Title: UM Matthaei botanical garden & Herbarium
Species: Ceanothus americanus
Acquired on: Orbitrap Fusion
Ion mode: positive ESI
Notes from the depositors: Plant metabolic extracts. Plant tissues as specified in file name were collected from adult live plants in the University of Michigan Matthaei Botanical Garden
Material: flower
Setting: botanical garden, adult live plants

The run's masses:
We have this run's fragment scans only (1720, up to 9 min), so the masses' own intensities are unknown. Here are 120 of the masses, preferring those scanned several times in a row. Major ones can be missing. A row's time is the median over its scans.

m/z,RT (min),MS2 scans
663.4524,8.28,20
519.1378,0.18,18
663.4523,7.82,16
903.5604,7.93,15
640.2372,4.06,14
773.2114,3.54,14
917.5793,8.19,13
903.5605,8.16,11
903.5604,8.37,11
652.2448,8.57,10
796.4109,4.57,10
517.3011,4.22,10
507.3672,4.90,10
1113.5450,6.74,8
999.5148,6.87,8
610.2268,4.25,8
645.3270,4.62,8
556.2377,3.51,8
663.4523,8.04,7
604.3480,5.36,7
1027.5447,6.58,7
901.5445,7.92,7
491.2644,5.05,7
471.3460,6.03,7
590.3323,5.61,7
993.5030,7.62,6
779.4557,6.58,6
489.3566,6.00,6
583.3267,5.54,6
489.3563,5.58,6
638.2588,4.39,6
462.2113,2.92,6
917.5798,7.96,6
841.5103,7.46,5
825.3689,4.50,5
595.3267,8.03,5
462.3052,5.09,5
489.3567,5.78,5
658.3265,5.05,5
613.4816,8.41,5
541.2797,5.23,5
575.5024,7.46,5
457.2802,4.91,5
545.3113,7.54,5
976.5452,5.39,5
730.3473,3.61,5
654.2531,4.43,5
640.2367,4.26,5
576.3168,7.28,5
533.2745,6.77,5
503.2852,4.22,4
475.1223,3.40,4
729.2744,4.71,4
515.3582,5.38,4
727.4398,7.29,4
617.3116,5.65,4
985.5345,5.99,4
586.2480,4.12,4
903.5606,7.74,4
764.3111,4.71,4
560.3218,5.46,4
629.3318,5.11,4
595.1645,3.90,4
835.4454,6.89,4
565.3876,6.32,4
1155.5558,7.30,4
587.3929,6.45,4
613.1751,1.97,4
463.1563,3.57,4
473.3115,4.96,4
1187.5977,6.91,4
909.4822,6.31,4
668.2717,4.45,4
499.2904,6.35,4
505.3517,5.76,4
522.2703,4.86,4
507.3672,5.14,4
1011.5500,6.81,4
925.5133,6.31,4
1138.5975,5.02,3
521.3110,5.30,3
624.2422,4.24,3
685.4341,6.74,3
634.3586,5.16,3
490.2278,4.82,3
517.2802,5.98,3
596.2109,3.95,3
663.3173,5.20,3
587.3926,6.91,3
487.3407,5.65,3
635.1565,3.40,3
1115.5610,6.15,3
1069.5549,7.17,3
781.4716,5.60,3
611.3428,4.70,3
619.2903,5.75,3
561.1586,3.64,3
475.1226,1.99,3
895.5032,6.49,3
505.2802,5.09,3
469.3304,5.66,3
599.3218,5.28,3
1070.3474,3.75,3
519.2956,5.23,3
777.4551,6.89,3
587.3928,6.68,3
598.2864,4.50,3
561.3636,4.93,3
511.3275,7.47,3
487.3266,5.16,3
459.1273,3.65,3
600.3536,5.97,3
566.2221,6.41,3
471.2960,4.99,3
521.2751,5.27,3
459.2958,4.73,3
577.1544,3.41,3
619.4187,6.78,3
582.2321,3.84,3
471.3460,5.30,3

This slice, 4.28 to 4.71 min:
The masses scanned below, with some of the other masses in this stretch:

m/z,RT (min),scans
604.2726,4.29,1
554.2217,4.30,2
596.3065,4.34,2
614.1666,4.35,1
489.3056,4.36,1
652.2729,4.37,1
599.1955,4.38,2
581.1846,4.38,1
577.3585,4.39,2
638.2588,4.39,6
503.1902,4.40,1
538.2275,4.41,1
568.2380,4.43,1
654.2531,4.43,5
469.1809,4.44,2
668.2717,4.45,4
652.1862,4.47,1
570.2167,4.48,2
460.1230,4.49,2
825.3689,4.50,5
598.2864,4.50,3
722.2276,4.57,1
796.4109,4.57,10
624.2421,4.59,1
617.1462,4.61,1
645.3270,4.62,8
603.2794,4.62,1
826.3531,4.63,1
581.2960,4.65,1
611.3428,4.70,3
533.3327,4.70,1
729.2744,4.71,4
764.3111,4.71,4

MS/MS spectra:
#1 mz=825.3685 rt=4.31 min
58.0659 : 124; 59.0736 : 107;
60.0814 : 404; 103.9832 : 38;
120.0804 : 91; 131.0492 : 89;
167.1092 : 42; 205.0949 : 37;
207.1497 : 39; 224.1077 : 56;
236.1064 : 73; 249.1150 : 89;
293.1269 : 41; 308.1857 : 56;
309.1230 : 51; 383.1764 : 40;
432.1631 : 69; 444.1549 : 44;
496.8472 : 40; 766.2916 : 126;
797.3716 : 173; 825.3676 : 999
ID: Precursor loses CO to 797.3716. Small ions: 120.0804 C8H10N+, 60.0814 C3H10N+, 58.0659 C3H8N+. Possible markers: 120.0804 (phenylalanine immonium). No confident formula. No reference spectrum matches.

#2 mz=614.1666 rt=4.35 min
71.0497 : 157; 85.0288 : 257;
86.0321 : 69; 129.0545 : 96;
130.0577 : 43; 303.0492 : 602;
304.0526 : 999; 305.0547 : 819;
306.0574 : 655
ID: Small ions: 129.0545 C6H9O3+, 85.0288 C4H5O2+, 71.0497 C4H7O+. No confident formula. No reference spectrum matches.

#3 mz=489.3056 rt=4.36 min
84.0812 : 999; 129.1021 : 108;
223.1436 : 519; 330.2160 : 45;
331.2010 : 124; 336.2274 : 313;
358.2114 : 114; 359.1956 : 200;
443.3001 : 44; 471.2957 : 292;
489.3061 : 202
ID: Ion C26H41N4O5+, likely [M+H]+ of C26H40N4O5; structure open. (p = 0.85).
Candidates for C26H40N4O5 [M+H]+, with the chance of each:
  0.09 CC(C)CC1NC(=O)C(NC(=O)C2CCCN2C)C(C(C)C)Oc2ccc(cc2)C(O)CNC1=O (in silico)
  0.03 CCC(C)C1NC(=O)C(NC(=O)C(N)C(C)(O)CC)C(C(C)C)Oc2ccc(cc2)C=CNC1=O (in silico)
  0.88 not listed
Peak assignments:
  m/z 489.3061 precursor
  m/z 471.2957 C26H39N4O4+ (loss of H2O)
  m/z 443.3001 C25H39N4O3+ (loss of CH2O2)
  m/z 359.1956 C20H27N2O4+ (loss of C6H14N2O)
  m/z 358.2114 C20H28N3O3+ (loss of C6H13NO2)
  m/z 336.2274 C18H30N3O3+ (loss of C8H11NO2)
  m/z 331.2010 C19H27N2O3+ (loss of C7H14N2O2)
  m/z 330.2160 C19H28N3O2+ (loss of C7H13NO3)
  m/z 223.1436 C12H19N2O2+
  m/z 129.1021 C6H13N2O+
  m/z 84.0812 C5H10N+

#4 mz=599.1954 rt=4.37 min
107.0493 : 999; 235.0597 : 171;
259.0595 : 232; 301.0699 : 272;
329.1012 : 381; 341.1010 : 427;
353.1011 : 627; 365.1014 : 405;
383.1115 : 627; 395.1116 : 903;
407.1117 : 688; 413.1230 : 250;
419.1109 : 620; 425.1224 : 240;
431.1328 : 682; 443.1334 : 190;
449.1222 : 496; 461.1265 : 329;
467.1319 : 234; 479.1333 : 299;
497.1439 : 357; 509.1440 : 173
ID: [M+H]+ of C27H34O15; best candidate, uncertain: Phloretin + C-Hex, C-Hex, O=C(CCc1ccc(O)cc1)c1c(O)c(C2OC(CO)C(O)C(O)C2O)c(O)c(C2OC(CO)C(O)C(O)C2O)c1O. (p = 0.52). Class: Linear 1,3-diarylpropanoids.
Candidates for C27H34O15 [M+H]+, with the chance of each:
  0.52 Phloretin + C-Hex, C-Hex, O=C(CCc1ccc(O)cc1)c1c(O)c(C2OC(CO)C(O)C(O)C2O)c(O)c(C2OC(CO)C(O)C(O)C2O)c1O
  0.03 O=C(CCc1cc(C2OC(CO)C(O)C(O)C2O)c(O)c(C2OC(CO)C(O)C(O)C2O)c1)c1c(O)cc(O)cc1O
  0.45 not listed
Peak assignments:
  m/z 509.1440 C27H25O10+
  m/z 497.1439 C26H25O10+
  m/z 479.1333 C26H23O9+
  m/z 467.1319 C25H23O9+
  m/z 461.1265 C19H25O13+ (loss of C8H10O2)
  m/z 449.1222 C25H21O8+
  m/z 431.1328 C22H23O9+ (loss of C5H12O6)
  m/z 419.1109 C24H19O7+
  m/z 341.1010 C19H17O6+
  m/z 329.1012 C18H17O6+
  m/z 301.0699 C16H13O6+
  m/z 259.0595 C14H11O5+
  m/z 235.0597 C12H11O5+
  m/z 107.0493 C7H7O+

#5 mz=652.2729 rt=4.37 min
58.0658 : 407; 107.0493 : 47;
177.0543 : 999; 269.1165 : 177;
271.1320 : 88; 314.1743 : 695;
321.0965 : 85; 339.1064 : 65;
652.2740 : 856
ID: Tentative composition C33H43NNaO11+. Another ion of the same compound would help confirm this. (p = 0.75).
Peak assignments:
  m/z 652.2740 precursor
  m/z 321.0965 C16H17O7+
  m/z 314.1743 C19H24NO3+
  m/z 271.1320 C17H19O3+
  m/z 269.1165 C17H17O3+
  m/z 177.0543 C10H9O3+
  m/z 107.0493 C7H7O+
  m/z 58.0658 C3H8N+

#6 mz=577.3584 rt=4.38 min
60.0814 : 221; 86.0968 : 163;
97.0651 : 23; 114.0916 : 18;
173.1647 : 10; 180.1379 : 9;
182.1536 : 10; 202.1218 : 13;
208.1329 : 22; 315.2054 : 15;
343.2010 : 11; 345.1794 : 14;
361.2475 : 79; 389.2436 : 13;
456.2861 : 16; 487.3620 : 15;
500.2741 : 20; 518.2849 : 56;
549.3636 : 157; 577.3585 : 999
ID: Precursor loses CO to 549.3636, C3H9N to 518.2849. Small ions: 114.0916 C6H12NO+, 97.0651 C6H9O+, 86.0968 C5H12N+, 60.0814 C3H10N+. Possible markers: 86.0968 (leucine or isoleucine immonium). No confident formula. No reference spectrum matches.

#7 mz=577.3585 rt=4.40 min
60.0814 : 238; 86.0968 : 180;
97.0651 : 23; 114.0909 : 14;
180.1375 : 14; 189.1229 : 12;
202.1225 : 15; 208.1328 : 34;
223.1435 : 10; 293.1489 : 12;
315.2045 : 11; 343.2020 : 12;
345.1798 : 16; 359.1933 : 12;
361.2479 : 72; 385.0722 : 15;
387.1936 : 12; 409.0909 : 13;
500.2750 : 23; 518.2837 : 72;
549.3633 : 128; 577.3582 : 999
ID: Precursor loses CO to 549.3633, C3H9N to 518.2837. Small ions: 97.0651 C6H9O+, 86.0968 C5H12N+, 60.0814 C3H10N+. Possible markers: 86.0968 (leucine or isoleucine immonium). No confident formula. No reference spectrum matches.

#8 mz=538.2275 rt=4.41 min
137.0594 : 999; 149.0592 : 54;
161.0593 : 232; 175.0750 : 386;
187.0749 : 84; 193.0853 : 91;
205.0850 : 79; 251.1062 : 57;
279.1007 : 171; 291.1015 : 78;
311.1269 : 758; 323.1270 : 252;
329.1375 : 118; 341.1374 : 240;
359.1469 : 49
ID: [M+NH4]+ of C26H32O11; a weak lead is COc1cc(C2Oc3c(OC)cc(C=CCO)cc3C2COC2OC(CO)C(O)C(O)C2O)ccc1O or something close to it. (p = 0.51). Class: 2-arylbenzofuran flavonoids.
Peak assignments:
  m/z 359.1469 C20H23O6+ (loss of C6H13NO5)
  m/z 341.1374 C20H21O5+ (loss of C6H15NO6)
  m/z 329.1375 C19H21O5+
  m/z 311.1269 C19H19O4+
  m/z 291.1015 C19H15O3+
  m/z 279.1007 C18H15O3+
  m/z 251.1062 C17H15O2+
  m/z 205.0850 C12H13O3+
  m/z 193.0853 C11H13O3+
  m/z 187.0749 C12H11O2+
  m/z 175.0750 C11H11O2+
  m/z 161.0593 C10H9O2+
  m/z 149.0592 C9H9O2+
  m/z 137.0594 C8H9O2+

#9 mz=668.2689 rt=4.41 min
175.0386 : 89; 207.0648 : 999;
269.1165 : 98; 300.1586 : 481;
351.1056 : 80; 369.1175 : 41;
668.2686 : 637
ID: Formula candidates: C28H47NO15P+ 0.30; C35H42NO12+ 0.14. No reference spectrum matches.

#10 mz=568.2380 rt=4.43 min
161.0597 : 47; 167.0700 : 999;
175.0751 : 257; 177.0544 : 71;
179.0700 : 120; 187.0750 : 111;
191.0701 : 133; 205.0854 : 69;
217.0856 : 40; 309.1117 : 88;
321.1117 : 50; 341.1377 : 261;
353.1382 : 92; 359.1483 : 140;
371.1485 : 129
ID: [M+NH4]+ of C27H34O12; a weak lead is Scorzonoside, COc1cc(C2Oc3c(OC)cc(C=CCO)cc3C2CO)cc(OC)c1OC1OC(CO)C(O)C(O)C1O or something close to it. (p = 0.52). Class: 2-arylbenzofuran flavonoids.
Candidates for C27H34O12 [M+NH4]+, with the chance of each:
  0.13 Scorzonoside, COc1cc(C2Oc3c(OC)cc(C=CCO)cc3C2CO)cc(OC)c1OC1OC(CO)C(O)C(O)C1O
  0.04 COc1cc(C2Oc3c(OC)cc(C=CCO)cc3C2COC2OC(CO)C(O)C(O)C2O)cc(OC)c1O
  0.83 not listed
Peak assignments:
  m/z 371.1485 C21H23O6+ (loss of C6H15NO6)
  m/z 359.1483 C20H23O6+
  m/z 341.1377 C20H21O5+
  m/z 309.1117 C19H17O4+
  m/z 217.0856 C13H13O3+
  m/z 205.0854 C12H13O3+
  m/z 191.0701 C11H11O3+
  m/z 187.0750 C12H11O2+
  m/z 179.0700 C10H11O3+
  m/z 177.0544 C10H9O3+
  m/z 175.0751 C11H11O2+
  m/z 167.0700 C9H11O3+
  m/z 161.0597 C10H9O2+

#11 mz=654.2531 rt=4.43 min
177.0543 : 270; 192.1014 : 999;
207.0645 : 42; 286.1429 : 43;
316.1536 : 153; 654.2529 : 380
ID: Tentative composition C34H40NO12+. A better scan would help confirm this. (p = 0.73).
Peak assignments:
  m/z 654.2529 precursor
  m/z 316.1536 C18H22NO4+
  m/z 286.1429 C17H20NO3+
  m/z 207.0645 C11H11O4+
  m/z 192.1014 C11H14NO2+
  m/z 177.0543 C10H9O3+

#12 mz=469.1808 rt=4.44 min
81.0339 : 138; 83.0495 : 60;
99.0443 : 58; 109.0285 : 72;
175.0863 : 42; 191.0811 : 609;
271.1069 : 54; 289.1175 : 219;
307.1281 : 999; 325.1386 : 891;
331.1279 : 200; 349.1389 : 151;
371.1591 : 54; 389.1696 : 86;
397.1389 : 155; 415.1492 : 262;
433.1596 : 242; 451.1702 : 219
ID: Tentative composition C21H29N2O10+. (p = 0.85).
Peak assignments:
  m/z 451.1702 C21H27N2O9+ (loss of H2O)
  m/z 433.1596 C21H25N2O8+ (loss of 2 H2O)
  m/z 415.1492 C21H23N2O7+ (loss of 3 H2O)
  m/z 397.1389 C21H21N2O6+
  m/z 389.1696 C20H25N2O6+ (loss of CH4O4)
  m/z 371.1591 C20H23N2O5+
  m/z 349.1389 C17H21N2O6+ (loss of C4H8O4)
  m/z 331.1279 C17H19N2O5+ (loss of C4H10O5)
  m/z 325.1386 C15H21N2O6+ (loss of C6H8O4)
  m/z 307.1281 C15H19N2O5+ (loss of C6H10O5)
  m/z 289.1175 C15H17N2O4+ (loss of C6H12O6)
  m/z 271.1069 C15H15N2O3+ (loss of C6H14O7)
  m/z 191.0811 C10H11N2O2+
  m/z 175.0863 C10H11N2O+
  m/z 109.0285 C6H5O2+
  m/z 99.0443 C5H7O2+
  m/z 83.0495 C5H7O+
  m/z 81.0339 C5H5O+

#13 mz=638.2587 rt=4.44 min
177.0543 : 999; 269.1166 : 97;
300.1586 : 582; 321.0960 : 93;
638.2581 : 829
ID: Ion C34H40NO11+, likely [M+H]+ of C34H39NO11; structure open. (p = 0.99).
Peak assignments:
  m/z 638.2581 precursor
  m/z 321.0960 C16H17O7+
  m/z 300.1586 C18H22NO3+
  m/z 269.1166 C17H17O3+
  m/z 177.0543 C10H9O3+

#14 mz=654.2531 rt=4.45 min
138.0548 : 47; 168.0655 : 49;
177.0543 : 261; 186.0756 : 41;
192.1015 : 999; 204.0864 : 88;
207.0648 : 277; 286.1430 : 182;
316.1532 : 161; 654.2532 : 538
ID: Tentative composition C34H40NO12+. A better scan would help confirm this. (p = 0.54).
Peak assignments:
  m/z 654.2532 precursor
  m/z 316.1532 C18H22NO4+
  m/z 286.1430 C17H20NO3+
  m/z 207.0648 C11H11O4+
  m/z 204.0864 C8H14NO5+
  m/z 192.1015 C11H14NO2+
  m/z 186.0756 C8H12NO4+
  m/z 177.0543 C10H9O3+
  m/z 168.0655 C8H10NO3+
  m/z 138.0548 C7H8NO2+

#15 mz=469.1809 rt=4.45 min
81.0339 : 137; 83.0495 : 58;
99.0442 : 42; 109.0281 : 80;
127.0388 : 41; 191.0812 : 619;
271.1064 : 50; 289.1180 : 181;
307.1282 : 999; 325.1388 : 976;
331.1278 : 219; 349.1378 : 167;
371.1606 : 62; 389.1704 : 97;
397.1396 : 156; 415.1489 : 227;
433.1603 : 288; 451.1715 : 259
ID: Tentative composition C21H29N2O10+. (p = 0.85).
Peak assignments:
  m/z 451.1715 C21H27N2O9+ (loss of H2O)
  m/z 433.1603 C21H25N2O8+ (loss of 2 H2O)
  m/z 415.1489 C21H23N2O7+ (loss of 3 H2O)
  m/z 397.1396 C21H21N2O6+
  m/z 389.1704 C20H25N2O6+ (loss of CH4O4)
  m/z 371.1606 C20H23N2O5+
  m/z 349.1378 C17H21N2O6+ (loss of C4H8O4)
  m/z 331.1278 C17H19N2O5+ (loss of C4H10O5)
  m/z 325.1388 C15H21N2O6+ (loss of C6H8O4)
  m/z 307.1282 C15H19N2O5+ (loss of C6H10O5)
  m/z 289.1180 C15H17N2O4+ (loss of C6H12O6)
  m/z 271.1064 C15H15N2O3+ (loss of C6H14O7)
  m/z 191.0812 C10H11N2O2+
  m/z 127.0388 C6H7O3+
  m/z 109.0281 C6H5O2+
  m/z 99.0442 C5H7O2+
  m/z 83.0495 C5H7O+
  m/z 81.0339 C5H5O+

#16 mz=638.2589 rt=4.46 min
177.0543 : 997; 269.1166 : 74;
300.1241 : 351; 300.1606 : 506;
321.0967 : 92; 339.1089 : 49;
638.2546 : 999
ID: Formula candidates: C34H40NO11+ 0.38. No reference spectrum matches.

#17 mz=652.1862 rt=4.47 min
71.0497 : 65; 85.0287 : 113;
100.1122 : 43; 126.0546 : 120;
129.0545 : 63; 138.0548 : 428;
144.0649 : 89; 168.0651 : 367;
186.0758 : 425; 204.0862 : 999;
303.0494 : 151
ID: The ion is C29H34NO16+. (p = 0.99). Class: Flavonoids.
Peak assignments:
  m/z 303.0494 C15H11O7+
  m/z 204.0862 C8H14NO5+
  m/z 186.0758 C8H12NO4+
  m/z 168.0651 C8H10NO3+
  m/z 144.0649 C6H10NO3+
  m/z 138.0548 C7H8NO2+
  m/z 129.0545 C6H9O3+
  m/z 126.0546 C6H8NO2+
  m/z 100.1122 C6H14N+
  m/z 85.0287 C4H5O2+
  m/z 71.0497 C4H7O+

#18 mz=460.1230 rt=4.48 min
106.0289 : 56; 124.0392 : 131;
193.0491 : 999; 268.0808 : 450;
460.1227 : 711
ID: Tentative composition C22H22NO10+. (p = 0.84).
Candidates for C22H21NO10 [M+H]+, with the chance of each:
  0.11 Cc1cc(=O)c2c(O)cc(OC3OC(COC(=O)c4cccnc4)C(O)C(O)C3O)cc2o1 (in silico)
  0.89 not listed
Peak assignments:
  m/z 460.1227 precursor
  m/z 268.0808 C12H14NO6+ (loss of C10H8O4)
  m/z 193.0491 C10H9O4+
  m/z 124.0392 C6H6NO2+
  m/z 106.0289 C6H4NO+

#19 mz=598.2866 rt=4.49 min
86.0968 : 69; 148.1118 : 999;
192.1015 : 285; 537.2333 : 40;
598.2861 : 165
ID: Small ions: 148.1118 C10H14N+, 86.0968 C5H12N+. No confident formula. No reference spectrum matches.

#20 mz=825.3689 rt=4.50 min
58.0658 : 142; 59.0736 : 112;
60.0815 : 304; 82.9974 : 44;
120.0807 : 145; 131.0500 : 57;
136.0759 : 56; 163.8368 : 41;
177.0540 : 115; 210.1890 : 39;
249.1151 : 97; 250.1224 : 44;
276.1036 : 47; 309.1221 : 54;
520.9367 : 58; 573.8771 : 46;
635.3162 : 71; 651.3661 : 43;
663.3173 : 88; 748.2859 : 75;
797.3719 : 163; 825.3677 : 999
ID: Precursor loses CO to 797.3719, C6H10O5 to 663.3173. Small ions: 136.0759 C8H10NO+, 120.0807 C8H10N+, 60.0815 C3H10N+, 58.0658 C3H8N+. Possible markers: 136.0759 (tyrosine immonium), 120.0807 (phenylalanine immonium). No confident formula. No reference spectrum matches.

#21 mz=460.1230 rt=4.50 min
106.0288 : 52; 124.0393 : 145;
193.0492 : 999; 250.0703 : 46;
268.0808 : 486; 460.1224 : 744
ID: Tentative composition C22H22NO10+. (p = 0.84).
Candidates for C22H21NO10 [M+H]+, with the chance of each:
  0.11 Cc1cc(=O)c2c(O)cc(OC3OC(COC(=O)c4cccnc4)C(O)C(O)C3O)cc2o1 (in silico)
  0.89 not listed
Peak assignments:
  m/z 460.1224 precursor
  m/z 268.0808 C12H14NO6+ (loss of C10H8O4)
  m/z 250.0703 C12H12NO5+
  m/z 193.0492 C10H9O4+
  m/z 124.0393 C6H6NO2+
  m/z 106.0288 C6H4NO+

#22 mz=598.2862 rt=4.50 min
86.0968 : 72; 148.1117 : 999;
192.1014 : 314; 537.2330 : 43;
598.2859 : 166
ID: Tentative composition C29H44NO12+. Another ion of the same compound would help confirm this. (p = 0.60).
Peak assignments:
  m/z 598.2859 precursor
  m/z 537.2330 C27H37O11+ (loss of C2H7NO)
  m/z 192.1014 C11H14NO2+

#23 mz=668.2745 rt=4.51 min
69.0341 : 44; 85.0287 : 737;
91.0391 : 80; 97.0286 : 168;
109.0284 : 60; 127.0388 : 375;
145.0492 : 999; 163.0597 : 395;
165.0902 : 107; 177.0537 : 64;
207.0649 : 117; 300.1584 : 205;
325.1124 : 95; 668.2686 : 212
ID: The ion is C28H46NO17+. (p = 1.00).
Peak assignments:
  m/z 668.2686 precursor
  m/z 325.1124 C12H21O10+
  m/z 300.1584 C18H22NO3+
  m/z 207.0649 C11H11O4+
  m/z 177.0537 C10H9O3+
  m/z 165.0902 C10H13O2+
  m/z 163.0597 C6H11O5+
  m/z 145.0492 C6H9O4+
  m/z 127.0388 C6H7O3+
  m/z 109.0284 C6H5O2+
  m/z 97.0286 C5H5O2+
  m/z 91.0391 C3H7O3+
  m/z 85.0287 C4H5O2+
  m/z 69.0341 C4H5O+

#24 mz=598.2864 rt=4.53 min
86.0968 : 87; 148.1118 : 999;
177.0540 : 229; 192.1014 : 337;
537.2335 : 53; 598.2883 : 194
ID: Tentative composition C29H44NO12+. Another ion of the same compound would help confirm this. (p = 0.71).
Peak assignments:
  m/z 598.2883 precursor
  m/z 537.2335 C27H37O11+ (loss of C2H7NO)
  m/z 192.1014 C11H14NO2+
  m/z 177.0540 C10H9O3+

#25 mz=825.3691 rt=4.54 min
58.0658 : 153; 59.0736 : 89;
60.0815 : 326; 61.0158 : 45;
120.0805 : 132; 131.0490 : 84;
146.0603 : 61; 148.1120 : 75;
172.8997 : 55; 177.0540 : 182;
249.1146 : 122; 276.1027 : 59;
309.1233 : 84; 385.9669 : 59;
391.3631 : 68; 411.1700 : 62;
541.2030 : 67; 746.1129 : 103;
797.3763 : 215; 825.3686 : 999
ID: Precursor loses CO to 797.3763. Small ions: 148.1120 C10H14N+, 120.0805 C8H10N+, 60.0815 C3H10N+, 58.0658 C3H8N+. Possible markers: 120.0805 (phenylalanine immonium). No confident formula. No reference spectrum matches.

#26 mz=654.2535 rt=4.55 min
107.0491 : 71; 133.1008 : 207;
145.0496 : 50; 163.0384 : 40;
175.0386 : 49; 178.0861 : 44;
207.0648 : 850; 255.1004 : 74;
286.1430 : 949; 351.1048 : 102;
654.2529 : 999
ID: Ion C34H40NO12+, likely [M+H]+ of C34H39NO12; structure open. A better scan would help confirm this. (p = 0.84).
Peak assignments:
  m/z 654.2529 precursor
  m/z 286.1430 C17H20NO3+
  m/z 255.1004 C16H15O3+
  m/z 207.0648 C11H11O4+
  m/z 178.0861 C10H12NO2+
  m/z 175.0386 C10H7O3+
  m/z 163.0384 C9H7O3+
  m/z 145.0496 C6H9O4+
  m/z 133.1008 C10H13+
  m/z 107.0491 C7H7O+

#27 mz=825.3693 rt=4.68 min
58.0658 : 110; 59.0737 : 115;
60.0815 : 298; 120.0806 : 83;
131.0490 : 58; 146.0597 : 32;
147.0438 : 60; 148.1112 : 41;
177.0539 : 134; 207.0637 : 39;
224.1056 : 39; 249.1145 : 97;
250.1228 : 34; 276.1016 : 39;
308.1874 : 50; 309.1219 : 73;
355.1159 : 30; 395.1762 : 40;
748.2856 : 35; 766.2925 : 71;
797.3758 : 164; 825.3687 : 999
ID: Precursor loses CO to 797.3758, C3H9N to 766.2925. Small ions: 148.1112 C10H14N+, 120.0806 C8H10N+, 60.0815 C3H10N+, 58.0658 C3H8N+. Possible markers: 120.0806 (phenylalanine immonium). No confident formula. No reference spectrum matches.

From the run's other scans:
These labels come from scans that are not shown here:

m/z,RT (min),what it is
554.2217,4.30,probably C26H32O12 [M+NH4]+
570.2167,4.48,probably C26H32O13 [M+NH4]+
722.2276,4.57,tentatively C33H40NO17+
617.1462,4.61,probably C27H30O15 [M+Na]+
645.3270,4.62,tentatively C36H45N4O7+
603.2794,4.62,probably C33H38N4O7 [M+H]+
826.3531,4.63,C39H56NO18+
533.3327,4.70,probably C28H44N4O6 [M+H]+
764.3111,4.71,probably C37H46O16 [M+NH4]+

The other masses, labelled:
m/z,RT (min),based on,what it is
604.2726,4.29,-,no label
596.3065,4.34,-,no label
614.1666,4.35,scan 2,no label
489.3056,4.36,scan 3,probably C26H40N4O5 [M+H]+
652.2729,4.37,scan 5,tentatively C33H43NNaO11+
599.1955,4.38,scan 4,"tentatively Phloretin + C-Hex, C-Hex, C27H34O15 [M+H]+"
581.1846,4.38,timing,"probably [M+H-H2O]+ of the molecule that gives 599.1955 (tentatively Phloretin + C-Hex, C-Hex)"
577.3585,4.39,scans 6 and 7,no label
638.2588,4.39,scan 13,probably C34H39NO11 [M+H]+
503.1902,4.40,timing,probably [M+H-H2O]+ of the molecule that gives 538.2275 (C26H32O11)
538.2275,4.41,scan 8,"tentatively COc1cc(C2Oc3c(OC)cc(C=CCO)cc3C2COC2OC(CO)C(O)C(O)C2O)ccc1O or an isomer, C26H32O11 [M+NH4]+"
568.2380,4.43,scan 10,"tentatively Scorzonoside or an isomer, C27H34O12 [M+NH4]+"
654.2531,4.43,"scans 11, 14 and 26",probably C34H39NO12 [M+H]+
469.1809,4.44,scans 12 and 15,tentatively C21H29N2O10+
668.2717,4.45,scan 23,C28H46NO17+
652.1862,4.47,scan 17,C29H34NO16+
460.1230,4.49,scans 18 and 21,tentatively C22H22NO10+
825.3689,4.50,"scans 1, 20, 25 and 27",no label
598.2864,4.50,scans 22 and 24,tentatively C29H44NO12+
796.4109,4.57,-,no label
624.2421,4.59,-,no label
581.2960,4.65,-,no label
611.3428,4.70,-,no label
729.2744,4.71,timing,probably [M+H-H2O]+ of the molecule that gives 764.3111 (C37H46O16)

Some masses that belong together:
- At 4.38 min, 2 masses probably come from one molecule, tentatively Phloretin + C-Hex, C-Hex (C27H34O15): 599.1955 [M+H]+ and 581.1846 [M+H-H2O]+.
- At 4.41 min, 2 masses probably come from one molecule, tentatively COc1cc(C2Oc3c(OC)cc(C=CCO)cc3C2COC2OC(CO)C(O)C(O)C2O)ccc1O or an isomer (C26H32O11): 538.2275 [M+NH4]+ and 503.1902 [M+H-H2O]+.
- At 4.71 min, 2 masses probably come from one molecule, C37H46O16: 764.3111 [M+NH4]+ and 729.2744 [M+H-H2O]+.